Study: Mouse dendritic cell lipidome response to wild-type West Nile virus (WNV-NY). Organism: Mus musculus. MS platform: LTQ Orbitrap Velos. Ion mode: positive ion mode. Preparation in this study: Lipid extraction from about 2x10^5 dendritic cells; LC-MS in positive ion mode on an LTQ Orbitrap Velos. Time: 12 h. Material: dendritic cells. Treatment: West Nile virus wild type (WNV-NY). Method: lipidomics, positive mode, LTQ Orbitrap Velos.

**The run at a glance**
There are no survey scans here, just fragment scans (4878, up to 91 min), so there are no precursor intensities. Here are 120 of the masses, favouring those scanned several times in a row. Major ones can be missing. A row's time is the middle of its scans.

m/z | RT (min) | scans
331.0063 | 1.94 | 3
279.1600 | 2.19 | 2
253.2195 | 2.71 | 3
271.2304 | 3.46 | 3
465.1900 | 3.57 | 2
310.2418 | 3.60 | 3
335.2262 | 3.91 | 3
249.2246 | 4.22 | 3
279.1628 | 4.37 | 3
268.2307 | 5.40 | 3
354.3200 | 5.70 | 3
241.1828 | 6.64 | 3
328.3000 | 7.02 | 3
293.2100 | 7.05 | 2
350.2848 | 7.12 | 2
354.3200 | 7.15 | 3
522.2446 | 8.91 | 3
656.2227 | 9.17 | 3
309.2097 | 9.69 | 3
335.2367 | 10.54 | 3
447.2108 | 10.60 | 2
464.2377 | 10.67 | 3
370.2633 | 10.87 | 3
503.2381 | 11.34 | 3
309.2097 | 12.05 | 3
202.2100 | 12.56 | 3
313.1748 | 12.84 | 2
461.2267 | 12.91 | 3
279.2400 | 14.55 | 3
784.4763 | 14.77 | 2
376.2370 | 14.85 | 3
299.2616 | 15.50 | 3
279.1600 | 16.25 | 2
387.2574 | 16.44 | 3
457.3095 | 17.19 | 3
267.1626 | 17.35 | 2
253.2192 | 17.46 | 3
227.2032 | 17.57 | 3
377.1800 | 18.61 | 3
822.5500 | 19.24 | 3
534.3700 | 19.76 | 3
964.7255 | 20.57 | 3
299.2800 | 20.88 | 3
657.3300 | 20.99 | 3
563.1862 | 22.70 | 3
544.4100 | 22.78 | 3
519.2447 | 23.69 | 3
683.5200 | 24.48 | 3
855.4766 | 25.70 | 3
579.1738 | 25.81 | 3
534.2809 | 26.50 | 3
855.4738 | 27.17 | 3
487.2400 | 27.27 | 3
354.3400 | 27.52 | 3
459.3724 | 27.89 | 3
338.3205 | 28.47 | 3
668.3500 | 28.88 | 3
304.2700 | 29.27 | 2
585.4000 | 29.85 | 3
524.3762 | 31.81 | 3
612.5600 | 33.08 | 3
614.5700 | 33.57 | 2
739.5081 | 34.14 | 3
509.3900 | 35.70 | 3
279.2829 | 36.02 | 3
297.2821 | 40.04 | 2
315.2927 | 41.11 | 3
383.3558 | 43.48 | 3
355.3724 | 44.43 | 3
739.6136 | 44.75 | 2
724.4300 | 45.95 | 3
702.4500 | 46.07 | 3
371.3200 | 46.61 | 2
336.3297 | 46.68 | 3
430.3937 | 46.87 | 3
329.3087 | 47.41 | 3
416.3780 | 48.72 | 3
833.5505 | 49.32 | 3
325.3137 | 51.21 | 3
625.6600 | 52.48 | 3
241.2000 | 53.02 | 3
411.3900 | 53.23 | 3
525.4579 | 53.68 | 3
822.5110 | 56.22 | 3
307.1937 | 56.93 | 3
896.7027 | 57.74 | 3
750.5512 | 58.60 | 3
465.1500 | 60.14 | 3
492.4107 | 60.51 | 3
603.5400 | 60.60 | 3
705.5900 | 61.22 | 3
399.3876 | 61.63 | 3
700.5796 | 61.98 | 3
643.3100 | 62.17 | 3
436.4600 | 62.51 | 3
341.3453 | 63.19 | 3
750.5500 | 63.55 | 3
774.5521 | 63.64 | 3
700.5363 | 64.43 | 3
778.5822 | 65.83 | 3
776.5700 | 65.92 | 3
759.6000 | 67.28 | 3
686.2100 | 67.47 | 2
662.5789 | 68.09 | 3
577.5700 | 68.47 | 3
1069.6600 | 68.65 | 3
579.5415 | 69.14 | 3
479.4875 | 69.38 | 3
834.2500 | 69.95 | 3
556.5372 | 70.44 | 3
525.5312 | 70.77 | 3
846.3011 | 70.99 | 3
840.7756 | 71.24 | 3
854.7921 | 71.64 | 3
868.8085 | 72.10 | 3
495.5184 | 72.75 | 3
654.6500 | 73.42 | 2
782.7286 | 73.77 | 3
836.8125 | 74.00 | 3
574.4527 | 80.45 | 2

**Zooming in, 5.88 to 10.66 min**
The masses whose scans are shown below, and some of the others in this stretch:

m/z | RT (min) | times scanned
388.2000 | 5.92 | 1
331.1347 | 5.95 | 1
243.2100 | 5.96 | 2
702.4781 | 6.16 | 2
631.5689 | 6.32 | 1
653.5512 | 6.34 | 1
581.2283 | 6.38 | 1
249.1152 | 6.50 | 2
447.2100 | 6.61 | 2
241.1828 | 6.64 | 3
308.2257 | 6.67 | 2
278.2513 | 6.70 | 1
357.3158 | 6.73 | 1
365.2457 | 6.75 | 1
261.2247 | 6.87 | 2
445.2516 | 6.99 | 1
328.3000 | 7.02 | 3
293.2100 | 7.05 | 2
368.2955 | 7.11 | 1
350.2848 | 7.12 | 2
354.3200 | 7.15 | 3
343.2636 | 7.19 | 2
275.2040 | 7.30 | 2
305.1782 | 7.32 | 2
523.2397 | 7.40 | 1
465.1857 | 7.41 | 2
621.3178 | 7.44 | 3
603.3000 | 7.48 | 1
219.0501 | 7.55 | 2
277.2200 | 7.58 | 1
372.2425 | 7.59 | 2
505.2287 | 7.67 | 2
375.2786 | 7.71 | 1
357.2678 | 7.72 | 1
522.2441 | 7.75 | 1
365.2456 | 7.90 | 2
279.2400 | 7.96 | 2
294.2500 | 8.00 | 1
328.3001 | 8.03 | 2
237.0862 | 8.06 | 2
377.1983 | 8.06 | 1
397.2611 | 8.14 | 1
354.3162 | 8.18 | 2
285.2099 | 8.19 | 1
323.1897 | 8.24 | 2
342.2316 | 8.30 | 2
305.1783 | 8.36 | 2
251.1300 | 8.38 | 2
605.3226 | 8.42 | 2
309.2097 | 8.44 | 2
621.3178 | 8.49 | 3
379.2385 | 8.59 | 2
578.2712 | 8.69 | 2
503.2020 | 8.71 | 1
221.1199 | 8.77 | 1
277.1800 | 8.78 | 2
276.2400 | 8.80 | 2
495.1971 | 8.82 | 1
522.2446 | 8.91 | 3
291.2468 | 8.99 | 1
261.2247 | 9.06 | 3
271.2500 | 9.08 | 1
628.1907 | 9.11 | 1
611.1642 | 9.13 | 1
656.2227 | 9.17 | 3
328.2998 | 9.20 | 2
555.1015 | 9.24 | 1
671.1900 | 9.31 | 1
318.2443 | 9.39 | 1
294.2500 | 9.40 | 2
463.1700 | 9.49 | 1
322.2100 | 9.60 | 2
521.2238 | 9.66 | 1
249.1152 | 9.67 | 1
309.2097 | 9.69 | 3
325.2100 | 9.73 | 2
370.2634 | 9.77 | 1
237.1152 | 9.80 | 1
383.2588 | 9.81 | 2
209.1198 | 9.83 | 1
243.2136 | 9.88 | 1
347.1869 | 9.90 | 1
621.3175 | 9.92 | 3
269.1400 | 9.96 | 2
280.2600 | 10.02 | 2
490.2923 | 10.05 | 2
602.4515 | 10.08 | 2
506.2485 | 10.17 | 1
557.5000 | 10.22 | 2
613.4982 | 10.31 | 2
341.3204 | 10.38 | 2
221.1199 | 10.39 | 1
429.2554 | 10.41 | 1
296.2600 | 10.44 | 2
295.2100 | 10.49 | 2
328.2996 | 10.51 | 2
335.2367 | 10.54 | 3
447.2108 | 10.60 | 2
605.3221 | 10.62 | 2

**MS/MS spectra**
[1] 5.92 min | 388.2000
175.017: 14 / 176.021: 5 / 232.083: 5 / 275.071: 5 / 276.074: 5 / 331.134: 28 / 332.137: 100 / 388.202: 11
Mass differences fit C4H8 to 332.137. No formula scored well. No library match.

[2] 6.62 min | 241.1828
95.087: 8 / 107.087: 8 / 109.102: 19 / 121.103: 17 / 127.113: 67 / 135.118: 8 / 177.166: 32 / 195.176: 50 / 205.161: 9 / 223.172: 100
Ion C14H25O3+, likely [M+H]+ of C14H24O3; structure open. Confidence 0.81.
Peaks:
  m/z 95.087 C7H11+
  m/z 107.087 C8H11+
  m/z 109.102 C8H13+
  m/z 121.103 C9H13+
  m/z 127.113 C8H15O+
  m/z 135.118 C10H15+
  m/z 177.166 C13H21+ loss of CH2O2 + H2O
  m/z 195.176 C13H23O+ loss of CH2O2
  m/z 205.161 C14H21O+ loss of 2 H2O
  m/z 223.172 C14H23O2+ loss of H2O

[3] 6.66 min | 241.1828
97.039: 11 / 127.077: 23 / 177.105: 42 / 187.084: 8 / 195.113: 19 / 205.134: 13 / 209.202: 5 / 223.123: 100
Ion formula C14H25O3+; adduct and structure open. A better scan would help confirm this. Some main peaks are unassigned, so the spectrum may be mixed.

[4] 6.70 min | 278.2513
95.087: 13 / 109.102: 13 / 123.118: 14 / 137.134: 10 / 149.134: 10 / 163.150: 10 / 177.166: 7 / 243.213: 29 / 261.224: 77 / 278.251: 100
Best ion formula, uncertain: C18H32NO+. Confidence 0.80.
Peaks:
  m/z 95.087 C7H11+
  m/z 109.102 C8H13+
  m/z 123.118 C9H15+
  m/z 137.134 C10H17+
  m/z 149.134 C11H17+
  m/z 163.150 C12H19+
  m/z 177.166 C13H21+
  m/z 243.213 C18H27+ loss of H2O + NH3
  m/z 261.224 C18H29O+ loss of NH3
  m/z 278.251 C18H32NO+ (precursor)

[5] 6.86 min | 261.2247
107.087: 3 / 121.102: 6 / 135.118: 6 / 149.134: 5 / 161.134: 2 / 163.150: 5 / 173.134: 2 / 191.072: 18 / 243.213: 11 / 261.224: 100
Ion formula C18H29O+; adduct and structure open. Confidence 1.00.
Peaks:
  m/z 107.087 C8H11+
  m/z 121.102 C9H13+
  m/z 135.118 C10H15+
  m/z 149.134 C11H17+
  m/z 161.134 C12H17+
  m/z 163.150 C12H19+ loss of C6H10O
  m/z 173.134 C13H17+ loss of C5H12O
  m/z 243.213 C18H27+ loss of H2O
  m/z 261.224 C18H29O+ (precursor)

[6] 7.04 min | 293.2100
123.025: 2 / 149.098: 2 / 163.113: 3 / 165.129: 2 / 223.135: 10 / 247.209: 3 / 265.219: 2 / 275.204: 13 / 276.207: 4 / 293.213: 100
Ion C18H29O3+, likely [M+H]+ of C18H28O3; structure open. Confidence 0.72.
Peaks:
  m/z 149.098 C10H13O+
  m/z 163.113 C11H15O+
  m/z 165.129 C11H17O+
  m/z 223.135 C13H19O3+ loss of C5H10
  m/z 247.209 C17H27O+ loss of CH2O2
  m/z 265.219 C17H29O2+ loss of CO
  m/z 275.204 C18H27O2+ loss of H2O
  m/z 293.213 C18H29O3+ (precursor)

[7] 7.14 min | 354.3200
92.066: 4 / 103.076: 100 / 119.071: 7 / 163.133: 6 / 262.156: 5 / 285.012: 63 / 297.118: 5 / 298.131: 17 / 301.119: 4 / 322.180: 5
Small ions: 119.071 C5H11O3+. No formula scored well. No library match.

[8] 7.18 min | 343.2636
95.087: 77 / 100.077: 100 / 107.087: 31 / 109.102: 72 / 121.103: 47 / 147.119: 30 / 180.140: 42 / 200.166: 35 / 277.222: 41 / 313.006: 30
Candidate ion formulas, none certain: C18H35N2O4+ 0.10. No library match.

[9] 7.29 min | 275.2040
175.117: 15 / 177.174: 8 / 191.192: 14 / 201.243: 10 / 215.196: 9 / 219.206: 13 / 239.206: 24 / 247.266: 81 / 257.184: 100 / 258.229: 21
Best ion formula, uncertain: C18H27O2+. A better scan would help confirm this.

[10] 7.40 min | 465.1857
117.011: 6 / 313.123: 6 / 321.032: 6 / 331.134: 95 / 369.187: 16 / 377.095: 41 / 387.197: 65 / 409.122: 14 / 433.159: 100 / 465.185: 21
Mass differences fit CH4O to 433.159, C4H8 to 409.122. Candidate ion formulas, none certain: C27H30O5P+ 0.09. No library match.

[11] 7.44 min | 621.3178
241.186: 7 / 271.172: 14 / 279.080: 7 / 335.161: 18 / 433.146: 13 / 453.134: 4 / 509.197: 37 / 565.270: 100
Ion formula C33H51O7P2+; adduct and structure open. A better scan would help confirm this. Some main peaks are unassigned, so the spectrum may be mixed.

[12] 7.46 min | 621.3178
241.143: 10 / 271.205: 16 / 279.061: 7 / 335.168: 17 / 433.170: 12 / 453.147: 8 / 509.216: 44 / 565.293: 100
Ion C33H51O7P2+, likely [M+H]+ of C33H50O7P2; structure open. Confidence 0.89. Class: Benzene and substituted derivatives. A better scan would help confirm this.
Chance of each structure for C33H50O7P2 [M+H]+:
  CC(C)(C)c1ccc(OP2OCC3(CO2)COP(=O)(Oc2ccc(C(C)(C)C)cc2C(C)(C)C)OC3)c(C(C)(C)C)c1 (0.29)
  CC(C)(C)c1ccc(OP2(=O)OCC3(CO2)COP(=O)(c2ccc(C(C)(C)C)cc2C(C)(C)C)OC3)c(C(C)(C)C)c1 (in silico) (0.03)
  other (0.68)
Peaks:
  m/z 271.205 C19H27O+
  m/z 433.170 C23H31O4P2+
  m/z 565.293 C30H47O6P2+ loss of C3H4O

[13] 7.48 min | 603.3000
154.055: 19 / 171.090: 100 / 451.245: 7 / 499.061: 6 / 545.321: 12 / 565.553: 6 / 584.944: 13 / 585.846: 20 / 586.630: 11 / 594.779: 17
Best ion formula, uncertain: C33H49O6P2+. Another ion of the same compound would help confirm this.

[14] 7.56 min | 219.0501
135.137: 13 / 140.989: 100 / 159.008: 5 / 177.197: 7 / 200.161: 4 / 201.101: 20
Ion formula C12H11O2S+; adduct and structure open. A better scan would help confirm this. Some main peaks are unassigned, so the spectrum may be mixed.

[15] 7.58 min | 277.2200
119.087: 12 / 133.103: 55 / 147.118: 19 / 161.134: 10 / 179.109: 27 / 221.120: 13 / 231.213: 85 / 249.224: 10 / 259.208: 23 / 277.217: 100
Best ion formula, uncertain: C18H29O2+. Confidence 0.80.
Peaks:
  m/z 119.087 C9H11+
  m/z 133.103 C10H13+
  m/z 147.118 C11H15+
  m/z 161.134 C12H17+
  m/z 179.109 C11H15O2+ loss of C7H14
  m/z 231.213 C17H27+ loss of CH2O2
  m/z 249.224 C17H29O+ loss of CO
  m/z 259.208 C18H27O+ loss of H2O
  m/z 277.217 C18H29O2+ (precursor)

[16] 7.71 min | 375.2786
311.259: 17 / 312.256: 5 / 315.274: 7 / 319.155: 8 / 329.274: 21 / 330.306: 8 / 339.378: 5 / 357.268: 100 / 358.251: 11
Mass differences fit NH3 to 358.251, H2O to 357.268, CH2O2 to 329.274. Candidate ion formulas, none certain: C21H35N4O2+ 0.86. If right, neutral C21H34N4O2, [M+H]+. Under C21H35N4O2+: peaks explained: 358.251 C21H32N3O2+, 357.268 C21H33N4O+, 329.274 C20H33N4+. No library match.

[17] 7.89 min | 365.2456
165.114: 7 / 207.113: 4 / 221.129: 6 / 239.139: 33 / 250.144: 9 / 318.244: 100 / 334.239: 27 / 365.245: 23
Candidate ion formulas, none certain: C20H33N2O4+ 0.68. If right, neutral C20H32N2O4, [M+H]+. Under C20H33N2O4+: assigned ions: 250.144 C14H20NO3+, 239.139 C12H19N2O3+, 221.129 C12H17N2O2+, 207.113 C11H15N2O2+, 165.114 C7H17O4+. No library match.

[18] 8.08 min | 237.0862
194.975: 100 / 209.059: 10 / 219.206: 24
Probably not a sample metabolite as such: calcium adduct ion, CaC8H21O3S+. A better scan would help confirm this. Confidence 0.91.

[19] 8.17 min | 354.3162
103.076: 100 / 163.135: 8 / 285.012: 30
Candidate ion formulas, none certain: C20H40N3O2+ 0.09. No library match.

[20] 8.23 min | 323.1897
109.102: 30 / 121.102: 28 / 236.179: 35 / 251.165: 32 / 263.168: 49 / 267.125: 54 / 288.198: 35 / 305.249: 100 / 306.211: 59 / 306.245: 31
Best ion formula, uncertain: C18H27O5+. The call may need more than this one scan.

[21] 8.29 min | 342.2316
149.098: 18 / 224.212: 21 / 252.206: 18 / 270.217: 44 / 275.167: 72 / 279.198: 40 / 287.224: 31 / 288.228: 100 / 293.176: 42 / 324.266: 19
Ion formula C18H32NO5+; adduct and structure open. A better scan would help confirm this.

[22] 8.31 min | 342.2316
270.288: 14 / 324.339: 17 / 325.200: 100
Best ion formula, uncertain: C18H32NO5+. A better scan would help confirm this.

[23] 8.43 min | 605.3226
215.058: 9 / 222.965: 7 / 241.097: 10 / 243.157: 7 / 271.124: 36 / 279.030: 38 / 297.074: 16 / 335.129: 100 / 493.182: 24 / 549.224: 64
Ion formula C33H51O6P2+; adduct and structure open. A better scan would help confirm this.

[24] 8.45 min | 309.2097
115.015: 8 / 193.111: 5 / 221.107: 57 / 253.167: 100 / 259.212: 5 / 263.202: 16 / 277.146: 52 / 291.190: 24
Ion formula C18H29O4+; adduct and structure open. A better scan would help confirm this. Some main peaks are unassigned, so the spectrum may be mixed.

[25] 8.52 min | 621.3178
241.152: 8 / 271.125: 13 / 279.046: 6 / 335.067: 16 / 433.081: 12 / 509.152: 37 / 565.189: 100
Ion formula C33H51O7P2+; adduct and structure open. A better scan would help confirm this. Some main peaks are unassigned, so the spectrum may be mixed.

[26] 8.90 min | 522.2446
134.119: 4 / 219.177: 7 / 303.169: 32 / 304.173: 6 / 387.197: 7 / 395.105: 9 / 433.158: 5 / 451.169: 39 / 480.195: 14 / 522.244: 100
Mass differences fit C3H6 to 480.195. Small ions: 134.119 C6H16NO2+. No formula scored well. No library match.

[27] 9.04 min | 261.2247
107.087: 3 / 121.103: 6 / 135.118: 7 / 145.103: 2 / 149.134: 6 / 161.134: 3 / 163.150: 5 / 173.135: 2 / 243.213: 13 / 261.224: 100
Ion formula C18H29O+; adduct and structure open. Confidence 1.00.
Peaks:
  m/z 107.087 C8H11+
  m/z 121.103 C9H13+
  m/z 135.118 C10H15+
  m/z 145.103 C11H13+
  m/z 149.134 C11H17+
  m/z 161.134 C12H17+
  m/z 163.150 C12H19+ loss of C6H10O
  m/z 173.135 C13H17+ loss of C5H12O
  m/z 243.213 C18H27+ loss of H2O
  m/z 261.224 C18H29O+ (precursor)

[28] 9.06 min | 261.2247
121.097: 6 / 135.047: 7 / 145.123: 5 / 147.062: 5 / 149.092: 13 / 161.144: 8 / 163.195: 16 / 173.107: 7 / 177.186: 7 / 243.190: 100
Ion formula C18H29O+; adduct and structure open. A better scan would help confirm this. Some main peaks are unassigned, so the spectrum may be mixed.

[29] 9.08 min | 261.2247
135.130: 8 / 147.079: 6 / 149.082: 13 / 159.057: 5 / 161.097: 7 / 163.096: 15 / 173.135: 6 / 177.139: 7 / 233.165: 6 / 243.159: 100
Ion formula C18H29O+; adduct and structure open. A better scan would help confirm this. Some main peaks are unassigned, so the spectrum may be mixed.

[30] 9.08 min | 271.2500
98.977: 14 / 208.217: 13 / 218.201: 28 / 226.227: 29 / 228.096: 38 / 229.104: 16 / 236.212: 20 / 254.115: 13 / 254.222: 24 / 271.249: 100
Mass differences fit NH3 to 254.222, H2O + NH3 to 236.212, CH3NO to 226.227. No formula scored well. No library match.

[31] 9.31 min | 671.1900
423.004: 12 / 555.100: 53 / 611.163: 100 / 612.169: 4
Candidate ion formulas, none certain: C29H35O18+ 0.50. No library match.

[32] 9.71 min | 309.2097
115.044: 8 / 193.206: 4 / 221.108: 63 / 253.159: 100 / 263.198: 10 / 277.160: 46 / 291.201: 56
Ion formula C18H29O4+; adduct and structure open. A better scan would help confirm this.

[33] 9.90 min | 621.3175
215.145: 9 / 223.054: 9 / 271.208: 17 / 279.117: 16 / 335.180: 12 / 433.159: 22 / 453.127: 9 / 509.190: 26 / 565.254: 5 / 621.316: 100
Ion C33H51O7P2+, likely [M+H]+ of C33H50O7P2; structure open. Confidence 0.96. Class: Benzene and substituted derivatives.
Peaks:
  m/z 215.145 C15H19O+
  m/z 271.208 C19H27O+
  m/z 433.159 C19H31O7P2+
  m/z 453.127 C21H27O7P2+
  m/z 509.190 C25H35O7P2+
  m/z 565.254 C29H43O7P2+ loss of C4H8
  m/z 621.316 C33H51O7P2+ (precursor)

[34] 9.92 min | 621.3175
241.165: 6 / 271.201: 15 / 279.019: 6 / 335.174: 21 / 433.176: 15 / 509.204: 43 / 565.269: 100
Ion formula C33H51O7P2+; adduct and structure open. A better scan would help confirm this.

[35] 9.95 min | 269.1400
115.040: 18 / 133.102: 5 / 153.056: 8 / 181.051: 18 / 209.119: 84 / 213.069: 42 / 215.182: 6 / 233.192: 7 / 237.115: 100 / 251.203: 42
Mass differences fit CH4O to 237.115, C2H4O2 to 209.119. No formula scored well. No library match.

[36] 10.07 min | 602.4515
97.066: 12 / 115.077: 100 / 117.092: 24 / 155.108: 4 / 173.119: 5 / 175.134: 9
Ion C29H64NO11+, likely [M+NH4]+ of C29H60O11; structure open. Confidence 0.70.
Chance of each structure for C29H60O11 [M+NH4]+:
  CC(O)COC(C)COC(C)COC(C)COC(C)COC(C)COC(C)COC(C)COC(C)COCCO (in silico) (0.06)
  CC(CO)OCC(C)OCC(C)OCC(C)OCC(C)OCC(C)OCC(C)OCC(C)OCC(C)OCCO (in silico) (0.05)
  CCOCC(O)COC(C)COC(C)COC(C)COC(C)COC(C)COC(C)COC(C)COC(C)CO (0.04)
  CC(O)COC(C)COC(C)COC(C)COC(C)COC(C)COC(C)COC(C)COC(C)COC(C)O (in silico) (0.03)
  other (0.82)
Peaks:
  m/z 97.066 C6H9O+
  m/z 115.077 C6H11O2+
  m/z 117.092 C6H13O2+
  m/z 155.108 C9H15O2+
  m/z 173.119 C9H17O3+
  m/z 175.134 C9H19O3+

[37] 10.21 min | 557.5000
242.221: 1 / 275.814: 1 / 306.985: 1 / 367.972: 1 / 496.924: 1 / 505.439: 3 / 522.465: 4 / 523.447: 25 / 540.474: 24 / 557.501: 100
Mass differences fit NH3 to 540.474, H2O + NH3 to 522.465. No formula scored well. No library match.

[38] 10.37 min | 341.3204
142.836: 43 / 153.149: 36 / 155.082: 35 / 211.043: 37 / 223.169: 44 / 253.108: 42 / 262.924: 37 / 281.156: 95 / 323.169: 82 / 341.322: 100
Best ion formula, uncertain: C20H41N2O2+. A better scan would help confirm this.

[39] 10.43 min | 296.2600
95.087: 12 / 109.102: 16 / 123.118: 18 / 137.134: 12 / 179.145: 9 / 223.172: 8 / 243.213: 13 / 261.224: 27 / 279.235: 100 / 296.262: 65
Ion formula C18H34NO2+; adduct and structure open. Confidence 1.00.
Peaks:
  m/z 95.087 C7H11+
  m/z 109.102 C8H13+
  m/z 123.118 C9H15+
  m/z 137.134 C10H17+
  m/z 179.145 C12H19O+
  m/z 223.172 C14H23O2+ loss of C4H11N
  m/z 243.213 C18H27+ loss of 2 H2O + NH3
  m/z 261.224 C18H29O+ loss of H2O + NH3
  m/z 279.235 C18H31O2+ loss of NH3
  m/z 296.262 C18H34NO2+ (precursor)

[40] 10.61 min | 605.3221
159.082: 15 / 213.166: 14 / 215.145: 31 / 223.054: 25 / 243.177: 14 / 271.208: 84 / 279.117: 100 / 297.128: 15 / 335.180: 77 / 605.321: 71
Bis (2,4-di-tert-butylphenyl) pentaerythritol diphosphite, CC(C)(C)c1ccc(OP2OCC3(CO2)COP(Oc2ccc(C(C)(C)C)cc2C(C)(C)C)OC3)c(C(C)(C)C)c1 or a close isomer (C33H50O6P2, [M+H]+). Confidence 0.91. Class: Benzene and substituted derivatives.
Chance of each structure for C33H50O6P2 [M+H]+:
  Bis (2,4-di-tert-butylphenyl) pentaerythritol diphosphite, CC(C)(C)c1ccc(OP2OCC3(CO2)COP(Oc2ccc(C(C)(C)C)cc2C(C)(C)C)OC3)c(C(C)(C)C)c1 (0.39)
  other (0.61)
Peaks:
  m/z 159.082 C11H11O+
  m/z 213.166 C16H21+
  m/z 215.145 C15H19O+
  m/z 243.177 C17H23O+
  m/z 271.208 C19H27O+
  m/z 605.321 C33H51O6P2+ (precursor)

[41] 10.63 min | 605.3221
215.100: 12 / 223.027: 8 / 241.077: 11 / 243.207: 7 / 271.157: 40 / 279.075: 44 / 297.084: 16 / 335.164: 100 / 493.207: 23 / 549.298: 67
Ion formula C33H51O6P2+; adduct and structure open. A better scan would help confirm this.

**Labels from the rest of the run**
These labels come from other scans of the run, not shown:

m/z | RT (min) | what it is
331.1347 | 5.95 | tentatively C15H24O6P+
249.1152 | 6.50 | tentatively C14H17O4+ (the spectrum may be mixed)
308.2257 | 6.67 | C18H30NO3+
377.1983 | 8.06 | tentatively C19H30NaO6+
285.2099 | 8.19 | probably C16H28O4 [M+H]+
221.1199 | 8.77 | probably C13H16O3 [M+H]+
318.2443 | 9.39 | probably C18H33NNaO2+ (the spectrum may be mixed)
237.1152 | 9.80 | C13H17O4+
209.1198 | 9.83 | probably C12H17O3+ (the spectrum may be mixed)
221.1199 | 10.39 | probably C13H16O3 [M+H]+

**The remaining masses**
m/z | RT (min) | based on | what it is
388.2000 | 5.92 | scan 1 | unknown
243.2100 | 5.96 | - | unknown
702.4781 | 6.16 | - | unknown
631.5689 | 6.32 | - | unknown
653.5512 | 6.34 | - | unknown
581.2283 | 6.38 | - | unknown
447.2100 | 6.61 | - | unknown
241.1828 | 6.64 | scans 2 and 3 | probably C14H24O3 [M+H]+
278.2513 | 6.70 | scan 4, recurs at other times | tentatively C18H32NO+ (perhaps background, or a peak's tail)
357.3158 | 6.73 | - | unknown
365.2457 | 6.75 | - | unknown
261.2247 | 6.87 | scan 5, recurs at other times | C18H29O+ (perhaps background, or a peak's tail)
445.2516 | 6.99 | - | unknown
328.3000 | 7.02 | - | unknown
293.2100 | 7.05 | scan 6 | probably C18H28O3 [M+H]+
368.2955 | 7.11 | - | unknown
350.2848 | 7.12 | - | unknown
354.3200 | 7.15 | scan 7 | unknown
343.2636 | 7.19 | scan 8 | unknown
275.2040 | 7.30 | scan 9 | tentatively C18H27O2+
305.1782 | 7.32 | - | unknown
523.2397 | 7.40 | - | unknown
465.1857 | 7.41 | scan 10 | unknown
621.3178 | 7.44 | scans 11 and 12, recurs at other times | probably C33H50O7P2 [M+H]+ (perhaps background, or a peak's tail)
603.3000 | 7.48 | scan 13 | tentatively C33H49O6P2+
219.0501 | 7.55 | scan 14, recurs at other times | probably C12H11O2S+ (the spectrum may be mixed) (perhaps background, or a peak's tail)
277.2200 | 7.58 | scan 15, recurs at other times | tentatively C18H29O2+ (perhaps background, or a peak's tail)
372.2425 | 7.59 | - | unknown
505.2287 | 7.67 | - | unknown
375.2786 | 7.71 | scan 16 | unknown
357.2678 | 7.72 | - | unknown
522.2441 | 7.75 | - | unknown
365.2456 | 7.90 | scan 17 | unknown
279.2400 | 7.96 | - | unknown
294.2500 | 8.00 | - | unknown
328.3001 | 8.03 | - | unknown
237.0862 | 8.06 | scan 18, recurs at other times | probably a calcium adduct ion (perhaps background, or a peak's tail)
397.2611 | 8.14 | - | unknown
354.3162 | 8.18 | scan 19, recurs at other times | unknown (perhaps background, or a peak's tail)
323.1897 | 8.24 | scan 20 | tentatively C18H27O5+
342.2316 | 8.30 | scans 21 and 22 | probably C18H32NO5+
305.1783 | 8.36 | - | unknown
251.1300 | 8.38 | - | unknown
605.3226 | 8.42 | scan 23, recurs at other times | probably C33H51O6P2+ (perhaps background, or a peak's tail)
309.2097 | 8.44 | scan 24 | probably C18H29O4+ (the spectrum may be mixed)
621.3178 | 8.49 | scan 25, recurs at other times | probably C33H51O7P2+ (the spectrum may be mixed) (perhaps background, or a peak's tail)
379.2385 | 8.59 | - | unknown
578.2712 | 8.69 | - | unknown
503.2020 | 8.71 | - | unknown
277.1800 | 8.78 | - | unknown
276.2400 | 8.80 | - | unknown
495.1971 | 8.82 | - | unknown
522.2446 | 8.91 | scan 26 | unknown
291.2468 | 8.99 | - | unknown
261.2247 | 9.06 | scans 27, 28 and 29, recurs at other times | C18H29O+ (perhaps background, or a peak's tail)
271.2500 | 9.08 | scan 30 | unknown
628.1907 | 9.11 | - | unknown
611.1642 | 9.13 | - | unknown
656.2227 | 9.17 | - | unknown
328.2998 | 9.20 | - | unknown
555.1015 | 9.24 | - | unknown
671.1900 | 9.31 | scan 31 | unknown
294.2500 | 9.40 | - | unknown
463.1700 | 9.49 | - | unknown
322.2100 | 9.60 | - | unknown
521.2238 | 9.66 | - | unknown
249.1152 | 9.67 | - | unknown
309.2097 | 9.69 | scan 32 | probably C18H29O4+
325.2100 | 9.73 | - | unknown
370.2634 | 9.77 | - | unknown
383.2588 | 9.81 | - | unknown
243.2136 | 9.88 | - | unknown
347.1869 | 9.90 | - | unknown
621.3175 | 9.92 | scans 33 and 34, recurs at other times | probably C33H50O7P2 [M+H]+ (perhaps background, or a peak's tail)
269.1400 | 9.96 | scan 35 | unknown
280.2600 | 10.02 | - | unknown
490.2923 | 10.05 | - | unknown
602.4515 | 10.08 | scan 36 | probably C29H60O11 [M+NH4]+
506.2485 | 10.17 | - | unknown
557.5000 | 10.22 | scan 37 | unknown
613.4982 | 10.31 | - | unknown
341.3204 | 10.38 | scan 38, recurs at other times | tentatively C20H41N2O2+ (perhaps background, or a peak's tail)
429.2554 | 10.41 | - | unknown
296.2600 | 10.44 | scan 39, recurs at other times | C18H34NO2+ (perhaps background, or a peak's tail)
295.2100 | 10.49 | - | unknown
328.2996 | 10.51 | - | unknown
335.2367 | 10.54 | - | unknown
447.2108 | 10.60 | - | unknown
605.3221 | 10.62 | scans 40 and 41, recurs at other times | Bis (2,4-di-tert-butylphenyl) pentaerythritol diphosphite or an isomer, C33H50O6P2 [M+H]+, usually a lab contaminant (perhaps background, or a peak's tail)